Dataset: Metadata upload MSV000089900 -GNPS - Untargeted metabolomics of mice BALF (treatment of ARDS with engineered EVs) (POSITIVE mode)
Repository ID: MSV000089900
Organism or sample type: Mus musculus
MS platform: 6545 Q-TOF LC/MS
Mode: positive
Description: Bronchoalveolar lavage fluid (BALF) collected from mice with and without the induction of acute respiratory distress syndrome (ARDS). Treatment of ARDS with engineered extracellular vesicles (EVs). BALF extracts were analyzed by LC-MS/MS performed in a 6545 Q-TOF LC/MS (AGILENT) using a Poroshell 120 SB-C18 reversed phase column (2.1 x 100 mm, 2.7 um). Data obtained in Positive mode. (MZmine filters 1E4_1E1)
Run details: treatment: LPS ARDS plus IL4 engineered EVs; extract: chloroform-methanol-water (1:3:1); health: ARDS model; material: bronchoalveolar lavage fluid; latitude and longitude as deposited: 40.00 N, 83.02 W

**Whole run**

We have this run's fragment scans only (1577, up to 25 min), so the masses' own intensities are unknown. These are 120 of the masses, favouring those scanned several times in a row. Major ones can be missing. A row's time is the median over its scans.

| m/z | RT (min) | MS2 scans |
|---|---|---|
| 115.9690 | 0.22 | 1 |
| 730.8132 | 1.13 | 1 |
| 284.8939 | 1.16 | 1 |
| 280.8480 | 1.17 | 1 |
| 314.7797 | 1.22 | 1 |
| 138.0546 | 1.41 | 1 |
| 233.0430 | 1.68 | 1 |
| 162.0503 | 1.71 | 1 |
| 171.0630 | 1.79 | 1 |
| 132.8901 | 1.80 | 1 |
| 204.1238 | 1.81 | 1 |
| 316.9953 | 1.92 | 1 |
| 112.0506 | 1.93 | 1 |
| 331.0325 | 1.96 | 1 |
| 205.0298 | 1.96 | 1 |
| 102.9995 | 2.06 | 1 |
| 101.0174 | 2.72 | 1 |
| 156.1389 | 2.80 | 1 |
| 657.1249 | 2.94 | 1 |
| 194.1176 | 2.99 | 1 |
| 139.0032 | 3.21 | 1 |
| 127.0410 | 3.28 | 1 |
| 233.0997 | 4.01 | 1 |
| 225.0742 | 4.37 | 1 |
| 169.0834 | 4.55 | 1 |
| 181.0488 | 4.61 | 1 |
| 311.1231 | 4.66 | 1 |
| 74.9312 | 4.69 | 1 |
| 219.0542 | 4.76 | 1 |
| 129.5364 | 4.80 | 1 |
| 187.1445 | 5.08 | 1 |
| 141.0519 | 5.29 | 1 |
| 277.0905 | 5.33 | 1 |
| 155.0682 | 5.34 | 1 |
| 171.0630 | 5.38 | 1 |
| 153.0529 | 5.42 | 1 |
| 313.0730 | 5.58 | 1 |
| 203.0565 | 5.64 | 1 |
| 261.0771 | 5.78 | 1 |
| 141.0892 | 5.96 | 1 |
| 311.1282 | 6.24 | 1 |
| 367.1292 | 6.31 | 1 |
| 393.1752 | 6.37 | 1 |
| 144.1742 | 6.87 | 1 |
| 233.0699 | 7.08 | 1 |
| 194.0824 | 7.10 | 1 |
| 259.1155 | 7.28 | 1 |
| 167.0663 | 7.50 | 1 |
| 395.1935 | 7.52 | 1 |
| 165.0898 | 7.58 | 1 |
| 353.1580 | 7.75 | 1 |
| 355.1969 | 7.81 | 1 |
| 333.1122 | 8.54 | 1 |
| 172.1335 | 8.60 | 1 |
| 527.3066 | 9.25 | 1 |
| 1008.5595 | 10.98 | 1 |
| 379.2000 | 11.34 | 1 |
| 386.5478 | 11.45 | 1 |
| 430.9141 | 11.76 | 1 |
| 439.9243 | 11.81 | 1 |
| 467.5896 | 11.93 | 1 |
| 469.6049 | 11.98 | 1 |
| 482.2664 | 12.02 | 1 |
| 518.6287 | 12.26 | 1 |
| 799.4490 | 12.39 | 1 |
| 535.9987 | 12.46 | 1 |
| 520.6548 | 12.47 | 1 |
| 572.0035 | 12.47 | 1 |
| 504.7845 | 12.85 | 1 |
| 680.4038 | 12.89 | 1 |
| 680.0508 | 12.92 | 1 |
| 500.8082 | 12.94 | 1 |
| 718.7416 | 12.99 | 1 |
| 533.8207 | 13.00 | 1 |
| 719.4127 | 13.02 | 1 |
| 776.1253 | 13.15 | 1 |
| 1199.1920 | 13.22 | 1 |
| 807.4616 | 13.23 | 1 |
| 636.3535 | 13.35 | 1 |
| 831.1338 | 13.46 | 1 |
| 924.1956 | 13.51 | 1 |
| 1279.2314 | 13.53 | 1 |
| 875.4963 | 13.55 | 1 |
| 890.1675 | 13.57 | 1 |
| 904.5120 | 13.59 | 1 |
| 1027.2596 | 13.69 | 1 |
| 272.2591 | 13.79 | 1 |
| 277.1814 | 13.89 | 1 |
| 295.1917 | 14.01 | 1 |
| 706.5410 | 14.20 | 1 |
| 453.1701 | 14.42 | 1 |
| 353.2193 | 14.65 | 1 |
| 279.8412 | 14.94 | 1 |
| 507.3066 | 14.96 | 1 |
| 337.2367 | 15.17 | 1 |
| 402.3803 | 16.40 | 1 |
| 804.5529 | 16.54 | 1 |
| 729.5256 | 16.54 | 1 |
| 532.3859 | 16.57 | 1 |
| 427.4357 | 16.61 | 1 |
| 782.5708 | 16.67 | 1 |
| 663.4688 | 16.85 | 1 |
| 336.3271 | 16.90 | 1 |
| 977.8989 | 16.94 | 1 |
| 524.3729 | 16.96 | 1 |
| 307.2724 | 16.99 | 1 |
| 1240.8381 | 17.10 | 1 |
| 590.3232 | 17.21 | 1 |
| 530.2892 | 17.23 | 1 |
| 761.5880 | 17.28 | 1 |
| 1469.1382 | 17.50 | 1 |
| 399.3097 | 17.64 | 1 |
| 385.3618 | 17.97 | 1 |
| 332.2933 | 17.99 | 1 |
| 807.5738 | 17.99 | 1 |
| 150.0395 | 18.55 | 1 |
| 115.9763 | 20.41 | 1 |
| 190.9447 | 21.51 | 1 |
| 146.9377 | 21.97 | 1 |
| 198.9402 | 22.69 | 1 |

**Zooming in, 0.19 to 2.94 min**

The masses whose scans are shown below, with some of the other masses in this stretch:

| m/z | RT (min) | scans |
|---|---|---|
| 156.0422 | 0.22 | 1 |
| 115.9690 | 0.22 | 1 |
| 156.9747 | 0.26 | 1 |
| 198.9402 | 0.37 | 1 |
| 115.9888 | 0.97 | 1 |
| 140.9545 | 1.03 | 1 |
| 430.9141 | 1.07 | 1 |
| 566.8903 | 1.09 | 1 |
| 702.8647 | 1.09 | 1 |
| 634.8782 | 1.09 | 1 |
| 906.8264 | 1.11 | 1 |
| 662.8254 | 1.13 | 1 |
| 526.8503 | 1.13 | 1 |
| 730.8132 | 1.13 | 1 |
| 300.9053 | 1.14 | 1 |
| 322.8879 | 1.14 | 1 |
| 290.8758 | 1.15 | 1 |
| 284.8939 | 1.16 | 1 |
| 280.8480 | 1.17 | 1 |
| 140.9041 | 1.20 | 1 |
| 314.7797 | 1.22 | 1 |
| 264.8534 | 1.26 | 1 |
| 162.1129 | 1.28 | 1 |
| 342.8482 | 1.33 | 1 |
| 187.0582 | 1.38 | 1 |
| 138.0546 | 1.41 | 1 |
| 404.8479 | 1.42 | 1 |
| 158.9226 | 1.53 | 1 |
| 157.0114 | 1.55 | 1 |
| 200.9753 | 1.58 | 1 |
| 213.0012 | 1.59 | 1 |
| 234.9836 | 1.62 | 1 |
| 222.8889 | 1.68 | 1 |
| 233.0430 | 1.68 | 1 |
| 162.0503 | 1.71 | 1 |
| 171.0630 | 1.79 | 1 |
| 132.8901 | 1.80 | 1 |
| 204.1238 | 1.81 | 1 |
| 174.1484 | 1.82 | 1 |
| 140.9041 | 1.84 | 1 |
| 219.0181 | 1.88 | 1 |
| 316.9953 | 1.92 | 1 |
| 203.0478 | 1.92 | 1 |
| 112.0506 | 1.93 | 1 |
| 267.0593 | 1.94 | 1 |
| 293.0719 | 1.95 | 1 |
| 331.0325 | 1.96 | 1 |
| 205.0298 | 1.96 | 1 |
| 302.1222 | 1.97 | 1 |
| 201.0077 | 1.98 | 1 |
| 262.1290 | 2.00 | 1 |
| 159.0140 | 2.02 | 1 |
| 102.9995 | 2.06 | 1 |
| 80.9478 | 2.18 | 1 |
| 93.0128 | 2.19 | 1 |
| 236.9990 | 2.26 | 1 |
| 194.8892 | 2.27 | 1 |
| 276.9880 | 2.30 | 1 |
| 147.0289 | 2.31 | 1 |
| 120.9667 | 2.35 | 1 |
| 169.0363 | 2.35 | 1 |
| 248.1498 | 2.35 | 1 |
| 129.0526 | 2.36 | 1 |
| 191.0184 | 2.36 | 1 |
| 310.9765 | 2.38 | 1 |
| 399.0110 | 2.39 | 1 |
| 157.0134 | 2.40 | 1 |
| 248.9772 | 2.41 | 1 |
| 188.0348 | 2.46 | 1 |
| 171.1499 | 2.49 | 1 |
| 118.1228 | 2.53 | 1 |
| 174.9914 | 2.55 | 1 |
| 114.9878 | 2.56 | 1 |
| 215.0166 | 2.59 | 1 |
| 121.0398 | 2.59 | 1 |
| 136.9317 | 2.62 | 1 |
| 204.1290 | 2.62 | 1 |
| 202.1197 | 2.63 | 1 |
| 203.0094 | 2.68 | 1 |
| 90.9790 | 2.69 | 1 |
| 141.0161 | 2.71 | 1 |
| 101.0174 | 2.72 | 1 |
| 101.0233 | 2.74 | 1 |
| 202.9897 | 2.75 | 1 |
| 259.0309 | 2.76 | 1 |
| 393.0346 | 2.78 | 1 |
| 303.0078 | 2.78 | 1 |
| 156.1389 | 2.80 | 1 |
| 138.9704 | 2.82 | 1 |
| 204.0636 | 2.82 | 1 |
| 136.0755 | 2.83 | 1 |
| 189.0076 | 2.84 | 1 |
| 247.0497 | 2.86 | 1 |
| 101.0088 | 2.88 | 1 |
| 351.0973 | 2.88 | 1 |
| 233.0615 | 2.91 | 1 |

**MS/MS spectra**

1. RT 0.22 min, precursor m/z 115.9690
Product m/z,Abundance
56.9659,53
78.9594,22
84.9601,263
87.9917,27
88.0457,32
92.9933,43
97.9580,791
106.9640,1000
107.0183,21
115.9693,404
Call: Likely inorganic or metal-containing ion. Confidence 0.80.

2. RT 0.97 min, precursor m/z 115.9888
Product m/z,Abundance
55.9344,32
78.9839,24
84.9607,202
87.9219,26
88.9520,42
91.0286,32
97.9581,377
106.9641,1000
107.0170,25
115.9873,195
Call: Likely inorganic or metal-containing ion. Confidence 0.80.

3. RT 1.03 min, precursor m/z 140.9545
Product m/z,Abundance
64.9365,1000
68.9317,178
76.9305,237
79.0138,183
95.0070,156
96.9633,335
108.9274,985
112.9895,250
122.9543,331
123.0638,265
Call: Mass differences fit CH4O to 108.9274, CO2 to 96.9633. No confident formula. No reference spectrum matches.

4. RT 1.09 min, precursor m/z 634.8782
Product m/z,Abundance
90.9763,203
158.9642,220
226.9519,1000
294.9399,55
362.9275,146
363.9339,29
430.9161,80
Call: Likely salt cluster ion. Confidence 0.80.

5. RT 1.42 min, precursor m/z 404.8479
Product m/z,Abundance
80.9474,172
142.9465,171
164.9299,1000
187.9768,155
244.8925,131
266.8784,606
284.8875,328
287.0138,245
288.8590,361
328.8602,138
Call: Likely inorganic or metal-containing ion. Confidence 0.80.

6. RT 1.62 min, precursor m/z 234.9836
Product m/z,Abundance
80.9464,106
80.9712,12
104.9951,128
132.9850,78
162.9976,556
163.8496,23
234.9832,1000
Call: Formula candidates: C6H7N2O4S2+ 0.39. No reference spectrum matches.

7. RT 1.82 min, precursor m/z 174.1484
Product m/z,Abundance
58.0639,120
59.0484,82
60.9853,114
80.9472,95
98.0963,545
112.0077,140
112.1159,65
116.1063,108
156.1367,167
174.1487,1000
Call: Composition C9H20NO2+; not identified further. Confidence 1.00.
Peak formulas, by exact mass: 58.0639 C3H8N+; 59.0484 C3H7O+; 98.0963 C6H12N+; 116.1063 C6H14NO+; 156.1367 C9H18NO+; 174.1487 C9H20NO2+ precursor

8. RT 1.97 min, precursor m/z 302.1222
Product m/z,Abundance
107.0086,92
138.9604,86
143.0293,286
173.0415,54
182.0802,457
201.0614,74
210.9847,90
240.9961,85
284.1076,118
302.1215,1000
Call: Ion C11H21NNaO7+, likely [M+Na]+ of C11H21NO7; structure open. Confidence 0.93.
Ranked candidates for C11H21NO7 [M+Na]+: CC(C)C(NC(C=O)C(O)C(O)C(O)CO)C(=O)O: 0.12; N-(1-deoxy-fructopyranos-1-yl)-valine betaine, CC(C)C(NCC1(O)OCC(O)C(O)C1O)C(=O)O: 0.05; other: 0.83
Peak formulas, by exact mass: 107.0086 C4H4NaO2+; 173.0415 C5H10NaO5+; 284.1076 C11H19NNaO6+; 302.1215 C11H21NNaO7+ precursor

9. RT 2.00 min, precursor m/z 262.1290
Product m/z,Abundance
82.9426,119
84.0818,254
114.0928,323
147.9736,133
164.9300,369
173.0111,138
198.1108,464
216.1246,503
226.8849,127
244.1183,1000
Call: Ion C11H20NO6+, likely [M+H]+ of C11H19NO6; structure open. Confidence 0.93.
Peak formulas, by exact mass: 84.0818 C5H10N+; 114.0928 C6H12NO+; 198.1108 C10H16NO3+; 216.1246 C10H18NO4+; 244.1183 C11H18NO5+

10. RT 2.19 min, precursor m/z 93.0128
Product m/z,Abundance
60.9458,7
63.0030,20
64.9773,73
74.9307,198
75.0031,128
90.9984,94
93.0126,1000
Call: Best ion formula, uncertain: CH5N2OS+. This scan alone may not settle the call.

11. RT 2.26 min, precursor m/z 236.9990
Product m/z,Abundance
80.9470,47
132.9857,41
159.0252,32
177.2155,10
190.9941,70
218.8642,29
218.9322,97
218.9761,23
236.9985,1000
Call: Likely inorganic or metal-containing ion. This scan alone may not settle the call. Confidence 0.77.

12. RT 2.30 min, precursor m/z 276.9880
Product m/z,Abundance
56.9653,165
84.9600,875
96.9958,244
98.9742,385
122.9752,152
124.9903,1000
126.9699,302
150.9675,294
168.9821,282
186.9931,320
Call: Likely inorganic or metal-containing ion. Confidence 0.80.

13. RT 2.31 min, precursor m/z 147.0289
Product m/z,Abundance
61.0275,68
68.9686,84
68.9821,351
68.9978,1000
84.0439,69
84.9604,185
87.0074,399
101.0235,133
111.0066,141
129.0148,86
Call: Likely Acetonedicarboxylic acid, O=C(O)CC(=O)CC(=O)O (C5H6O5, [M+H]+). Confidence 0.78.
Ranked candidates for C5H6O5 [M+H]+: Acetonedicarboxylic acid, O=C(O)CC(=O)CC(=O)O: 0.78; other: 0.22
Peak formulas, by exact mass: 61.0275 C2H5O2+; 68.9978 C3HO2+; 87.0074 C3H3O3+; 101.0235 C4H5O3+; 111.0066 C5H3O3+

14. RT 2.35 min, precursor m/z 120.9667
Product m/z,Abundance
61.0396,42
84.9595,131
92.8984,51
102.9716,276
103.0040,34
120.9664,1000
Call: Likely inorganic or metal-containing ion. Confidence 0.80.

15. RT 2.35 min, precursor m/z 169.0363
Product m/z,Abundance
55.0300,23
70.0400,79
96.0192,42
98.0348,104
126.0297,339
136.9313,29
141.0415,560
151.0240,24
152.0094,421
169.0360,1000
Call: Level 2: Uric acid | C5H4N4O3 | [M+H]+ | O=c1[nH]c(=O)c2[nH]c(=O)[nH]c2[nH]1.
Peak formulas, by exact mass: 96.0192 C3H2N3O+; 98.0348 C3H4N3O+; 126.0297 C4H4N3O2+; 141.0415 C4H5N4O2+; 151.0240 C5H3N4O2+; 169.0360 C5H5N4O3+ precursor

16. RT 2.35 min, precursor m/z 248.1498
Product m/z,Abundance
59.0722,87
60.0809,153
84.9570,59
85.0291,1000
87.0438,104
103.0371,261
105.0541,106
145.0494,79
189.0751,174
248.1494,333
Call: CAR 4:0;O, C11H21NO5, [M+H]+ (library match).
Peak formulas, by exact mass: 60.0809 C3H10N+; 85.0291 C4H5O2+; 103.0371 C4H7O3+; 189.0751 C8H13O5+; 248.1494 C11H22NO5+ precursor

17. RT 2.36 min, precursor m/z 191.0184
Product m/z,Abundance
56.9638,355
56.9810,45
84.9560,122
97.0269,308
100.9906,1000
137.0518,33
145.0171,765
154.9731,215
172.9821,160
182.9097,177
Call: Appears at about the same time as scan 15, and together they fit one molecule, C5H4N4O3, as [M+H]+ there and [M+Na]+ here. The ion is then C5H4N4NaO3+.

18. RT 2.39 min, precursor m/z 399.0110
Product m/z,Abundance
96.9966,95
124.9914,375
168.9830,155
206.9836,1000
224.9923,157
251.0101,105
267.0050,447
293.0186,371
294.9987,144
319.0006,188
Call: Formula candidates: C8H17O14P2+ 0.24. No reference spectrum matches.

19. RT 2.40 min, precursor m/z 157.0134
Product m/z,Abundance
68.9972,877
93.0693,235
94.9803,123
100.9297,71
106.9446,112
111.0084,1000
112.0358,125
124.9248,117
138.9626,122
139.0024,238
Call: Ion C6H5O5+, likely [M+H]+ of C6H4O5; structure open. This scan alone may not settle the call. Confidence 0.85.
Ranked candidates: 2-hydroxy-6-oxopyran-4-carboxylic acid, O=C(O)c1cc(O)oc(=O)c1 as [M+H]+: 0.09; Citric acid, O=C(O)CC(O)(CC(=O)O)C(=O)O as [M+H-2H2O]+: 0.07; 4-hydroxy-6-oxopyran-3-carboxylic acid, O=C(O)c1coc(=O)cc1O as [M+H]+: 0.07; other: 0.77
Peak formulas, by exact mass: 68.9972 C3HO2+; 111.0084 C5H3O3+

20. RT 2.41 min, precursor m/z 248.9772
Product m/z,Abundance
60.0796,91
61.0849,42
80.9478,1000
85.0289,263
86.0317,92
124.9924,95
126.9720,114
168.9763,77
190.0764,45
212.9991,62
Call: No confident formula. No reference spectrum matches.

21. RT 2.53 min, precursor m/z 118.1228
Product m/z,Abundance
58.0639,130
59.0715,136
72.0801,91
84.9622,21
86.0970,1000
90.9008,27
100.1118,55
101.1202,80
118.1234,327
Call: Composition C6H16NO+; not identified further. Confidence 1.00.
Ranked candidates for C6H15NO [M+H]+: N,N-diethylethanamine oxide, CC[N+]([O-])(CC)CC: 0.11; other: 0.89
Peak formulas, by exact mass: 58.0639 C3H8N+; 72.0801 C4H10N+; 86.0970 C5H12N+; 100.1118 C6H14N+; 118.1234 C6H16NO+ precursor

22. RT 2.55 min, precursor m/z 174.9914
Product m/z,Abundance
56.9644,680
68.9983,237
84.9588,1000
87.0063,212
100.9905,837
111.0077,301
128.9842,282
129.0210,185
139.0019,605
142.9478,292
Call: Mass differences fit CH2O2 to 128.9842, C2H2O3 to 100.9905. No confident formula. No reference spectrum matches.

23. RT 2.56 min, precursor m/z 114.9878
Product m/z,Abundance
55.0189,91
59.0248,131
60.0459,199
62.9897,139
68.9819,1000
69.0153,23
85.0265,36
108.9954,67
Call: Likely inorganic or metal-containing ion. This scan alone may not settle the call. Confidence 0.77.

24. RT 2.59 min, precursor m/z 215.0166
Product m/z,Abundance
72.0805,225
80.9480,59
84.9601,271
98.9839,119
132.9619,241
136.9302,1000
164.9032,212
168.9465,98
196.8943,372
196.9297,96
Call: Likely inorganic or metal-containing ion. This scan alone may not settle the call. Confidence 0.78.

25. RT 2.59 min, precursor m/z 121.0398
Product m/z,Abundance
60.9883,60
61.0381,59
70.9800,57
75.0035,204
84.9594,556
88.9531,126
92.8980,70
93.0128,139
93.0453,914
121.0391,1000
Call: Composition C6H5N2O+; not identified further.

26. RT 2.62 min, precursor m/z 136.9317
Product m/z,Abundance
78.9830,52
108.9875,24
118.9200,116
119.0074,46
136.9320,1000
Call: Likely inorganic or metal-containing ion. Confidence 0.80.

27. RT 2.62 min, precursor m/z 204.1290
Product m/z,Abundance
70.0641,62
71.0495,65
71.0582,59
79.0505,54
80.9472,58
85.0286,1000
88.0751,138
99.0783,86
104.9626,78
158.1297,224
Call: No confident formula. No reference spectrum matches.

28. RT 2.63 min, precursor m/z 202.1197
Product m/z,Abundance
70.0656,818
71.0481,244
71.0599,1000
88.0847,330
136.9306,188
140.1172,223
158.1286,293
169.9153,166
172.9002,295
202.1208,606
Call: [M+H]+ of C8H15N3O3; best candidate, uncertain: 2-Oxo-5-(3,3-dimethylguanidine-1-yl)pentanoic acid, CN(C)C(N)=NCCCC(=O)C(=O)O. Confidence 0.58.
Ranked candidates for C8H15N3O3 [M+H]+: 2-Oxo-5-(3,3-dimethylguanidine-1-yl)pentanoic acid, CN(C)C(N)=NCCCC(=O)C(=O)O: 0.58; 5-(3,3'-dimethylguanidino)-2-oxopentanoate, CN=C(NC)NCCCC(=O)C(=O)O: 0.33; other: 0.09
Peak formulas, by exact mass: 70.0656 C4H8N+; 71.0481 C4H7O+; 71.0599 C3H7N2+; 140.1172 C7H14N3+; 158.1286 C7H16N3O+; 202.1208 C8H16N3O3+ precursor

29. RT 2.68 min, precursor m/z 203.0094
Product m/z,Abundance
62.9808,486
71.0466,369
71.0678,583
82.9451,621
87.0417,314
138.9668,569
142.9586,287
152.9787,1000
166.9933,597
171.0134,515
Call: Best ion formula, uncertain: C5H9NaO5P+. Another ion of the same compound would help confirm this. Much of the strong signal is not assigned to this ion.

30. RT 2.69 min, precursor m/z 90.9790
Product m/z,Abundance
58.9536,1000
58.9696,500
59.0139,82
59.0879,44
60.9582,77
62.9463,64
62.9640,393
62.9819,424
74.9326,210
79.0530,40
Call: Likely salt cluster ion. Confidence 0.80.

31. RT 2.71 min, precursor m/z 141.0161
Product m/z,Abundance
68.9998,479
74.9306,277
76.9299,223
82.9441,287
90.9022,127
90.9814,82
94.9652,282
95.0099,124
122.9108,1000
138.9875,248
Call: Composition C4H6NaO4+; not identified further. Another ion of the same compound would help confirm this. Much of the strong signal is not assigned to this ion.

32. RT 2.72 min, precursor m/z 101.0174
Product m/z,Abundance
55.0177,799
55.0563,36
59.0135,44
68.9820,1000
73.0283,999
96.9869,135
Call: No confident formula. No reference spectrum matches.

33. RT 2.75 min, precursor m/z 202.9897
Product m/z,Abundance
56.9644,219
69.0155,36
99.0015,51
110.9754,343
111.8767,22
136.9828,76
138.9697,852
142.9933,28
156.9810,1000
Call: Likely inorganic or metal-containing ion. Confidence 0.80.

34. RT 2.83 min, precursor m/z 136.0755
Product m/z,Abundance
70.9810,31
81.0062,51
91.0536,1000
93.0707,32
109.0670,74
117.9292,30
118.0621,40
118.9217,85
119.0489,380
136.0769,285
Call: Composition C8H10NO+; not identified further. Confidence 1.00.
Peak formulas, by exact mass: 91.0536 C7H7+; 119.0489 C8H7O+; 136.0769 C8H10NO+ precursor

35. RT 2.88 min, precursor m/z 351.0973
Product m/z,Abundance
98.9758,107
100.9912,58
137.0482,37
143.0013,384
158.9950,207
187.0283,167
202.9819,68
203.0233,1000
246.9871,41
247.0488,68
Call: Formula candidates: C11H19N4O7S+ 0.09; C12H20N2O8P+ 0.08. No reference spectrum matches.

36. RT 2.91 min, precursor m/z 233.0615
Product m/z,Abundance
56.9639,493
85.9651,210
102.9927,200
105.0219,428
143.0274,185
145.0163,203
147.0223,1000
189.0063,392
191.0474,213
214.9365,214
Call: No confident formula. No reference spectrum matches.

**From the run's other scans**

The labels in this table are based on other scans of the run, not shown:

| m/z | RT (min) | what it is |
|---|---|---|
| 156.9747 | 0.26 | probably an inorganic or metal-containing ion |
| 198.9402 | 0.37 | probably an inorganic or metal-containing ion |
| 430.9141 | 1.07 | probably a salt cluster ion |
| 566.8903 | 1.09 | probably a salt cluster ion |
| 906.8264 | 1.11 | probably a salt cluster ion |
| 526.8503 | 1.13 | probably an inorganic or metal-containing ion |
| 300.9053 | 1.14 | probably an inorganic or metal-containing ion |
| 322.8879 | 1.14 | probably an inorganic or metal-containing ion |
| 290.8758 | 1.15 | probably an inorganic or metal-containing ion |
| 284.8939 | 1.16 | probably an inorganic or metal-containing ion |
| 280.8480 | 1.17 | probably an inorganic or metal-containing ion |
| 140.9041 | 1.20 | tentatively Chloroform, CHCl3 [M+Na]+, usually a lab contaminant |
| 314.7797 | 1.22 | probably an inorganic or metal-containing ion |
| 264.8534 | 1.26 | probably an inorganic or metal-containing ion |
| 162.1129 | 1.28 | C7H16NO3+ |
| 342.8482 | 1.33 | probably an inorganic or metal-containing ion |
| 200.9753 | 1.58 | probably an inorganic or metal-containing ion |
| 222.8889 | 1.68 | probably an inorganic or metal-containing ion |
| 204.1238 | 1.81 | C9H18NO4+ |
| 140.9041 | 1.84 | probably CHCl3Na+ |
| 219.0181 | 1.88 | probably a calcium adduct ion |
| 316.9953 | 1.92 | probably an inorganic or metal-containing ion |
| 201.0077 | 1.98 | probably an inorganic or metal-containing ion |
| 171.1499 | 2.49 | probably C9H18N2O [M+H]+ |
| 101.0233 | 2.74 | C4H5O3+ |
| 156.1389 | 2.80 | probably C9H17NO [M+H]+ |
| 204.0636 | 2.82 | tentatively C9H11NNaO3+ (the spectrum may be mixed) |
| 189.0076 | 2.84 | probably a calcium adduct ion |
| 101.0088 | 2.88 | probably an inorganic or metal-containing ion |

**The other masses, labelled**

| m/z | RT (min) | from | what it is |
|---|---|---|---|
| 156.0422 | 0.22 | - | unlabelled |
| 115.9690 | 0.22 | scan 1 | probably an inorganic or metal-containing ion |
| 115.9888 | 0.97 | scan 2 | probably an inorganic or metal-containing ion |
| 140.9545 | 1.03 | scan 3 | unlabelled |
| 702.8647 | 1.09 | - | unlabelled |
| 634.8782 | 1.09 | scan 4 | probably a salt cluster ion |
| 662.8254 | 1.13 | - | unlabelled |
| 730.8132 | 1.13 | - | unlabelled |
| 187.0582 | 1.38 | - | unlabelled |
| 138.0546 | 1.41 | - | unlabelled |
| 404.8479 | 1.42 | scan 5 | probably an inorganic or metal-containing ion |
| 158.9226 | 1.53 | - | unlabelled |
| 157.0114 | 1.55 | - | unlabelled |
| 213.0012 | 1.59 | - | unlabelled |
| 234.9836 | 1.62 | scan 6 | unlabelled |
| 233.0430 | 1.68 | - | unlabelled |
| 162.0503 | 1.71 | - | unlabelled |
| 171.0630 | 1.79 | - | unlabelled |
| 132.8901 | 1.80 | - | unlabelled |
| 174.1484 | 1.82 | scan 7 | C9H20NO2+ |
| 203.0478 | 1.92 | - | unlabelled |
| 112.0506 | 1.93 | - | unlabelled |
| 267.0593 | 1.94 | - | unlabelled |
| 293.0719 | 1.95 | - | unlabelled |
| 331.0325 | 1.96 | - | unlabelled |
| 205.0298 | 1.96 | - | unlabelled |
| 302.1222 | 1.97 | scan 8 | probably C11H21NO7 [M+Na]+ |
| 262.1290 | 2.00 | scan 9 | probably C11H19NO6 [M+H]+ |
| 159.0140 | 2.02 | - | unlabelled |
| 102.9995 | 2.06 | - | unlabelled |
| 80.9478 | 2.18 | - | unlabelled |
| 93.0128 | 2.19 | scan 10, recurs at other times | tentatively CH5N2OS+ (perhaps background, or a peak's tail) |
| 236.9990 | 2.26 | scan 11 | probably an inorganic or metal-containing ion |
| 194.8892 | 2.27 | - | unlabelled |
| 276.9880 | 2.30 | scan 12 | probably an inorganic or metal-containing ion |
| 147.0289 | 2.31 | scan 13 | likely Acetonedicarboxylic acid, C5H6O5 [M+H]+ |
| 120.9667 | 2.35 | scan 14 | probably an inorganic or metal-containing ion |
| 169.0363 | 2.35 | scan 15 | putatively Uric acid, C5H4N4O3 [M+H]+ |
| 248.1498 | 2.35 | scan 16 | putatively CAR 4:0;O, C11H21NO5 [M+H]+ |
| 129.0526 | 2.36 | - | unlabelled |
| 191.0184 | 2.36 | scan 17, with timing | probably [M+Na]+ of the molecule that gives 169.0363 (putatively Uric acid) |
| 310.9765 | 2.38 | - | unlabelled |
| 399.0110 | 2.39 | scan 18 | unlabelled |
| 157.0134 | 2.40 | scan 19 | probably C6H4O5 [M+H]+ |
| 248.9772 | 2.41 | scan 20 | unlabelled |
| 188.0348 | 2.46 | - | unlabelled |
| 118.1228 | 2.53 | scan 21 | C6H16NO+ |
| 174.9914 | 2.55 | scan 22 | unlabelled |
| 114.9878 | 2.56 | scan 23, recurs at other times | probably an inorganic or metal-containing ion (perhaps background, or a peak's tail) |
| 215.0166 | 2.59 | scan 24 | probably an inorganic or metal-containing ion |
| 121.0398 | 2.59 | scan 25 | probably C6H5N2O+ |
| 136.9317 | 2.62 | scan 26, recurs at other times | probably an inorganic or metal-containing ion (perhaps background, or a peak's tail) |
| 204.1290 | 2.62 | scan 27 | unlabelled |
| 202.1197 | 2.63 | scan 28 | tentatively 2-Oxo-5-(3,3-dimethylguanidine-1-yl)pentanoic acid, C8H15N3O3 [M+H]+ |
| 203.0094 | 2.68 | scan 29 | tentatively C5H9NaO5P+ (the spectrum may be mixed) |
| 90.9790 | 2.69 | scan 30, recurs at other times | probably a salt cluster ion (perhaps background, or a peak's tail) |
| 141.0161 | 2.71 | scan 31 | probably C4H6NaO4+ (the spectrum may be mixed) |
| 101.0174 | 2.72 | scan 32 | unlabelled |
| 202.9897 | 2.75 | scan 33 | probably an inorganic or metal-containing ion |
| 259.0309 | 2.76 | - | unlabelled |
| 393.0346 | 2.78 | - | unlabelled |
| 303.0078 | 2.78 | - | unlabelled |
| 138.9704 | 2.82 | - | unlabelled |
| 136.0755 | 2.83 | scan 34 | C8H10NO+ |
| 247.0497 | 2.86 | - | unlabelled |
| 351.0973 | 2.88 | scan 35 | unlabelled |
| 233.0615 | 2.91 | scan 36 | unlabelled |

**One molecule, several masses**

- At 2.35 min, 2 masses probably come from one molecule, putatively Uric acid (C5H4N4O3): 169.0363 [M+H]+ and 191.0184 [M+Na]+.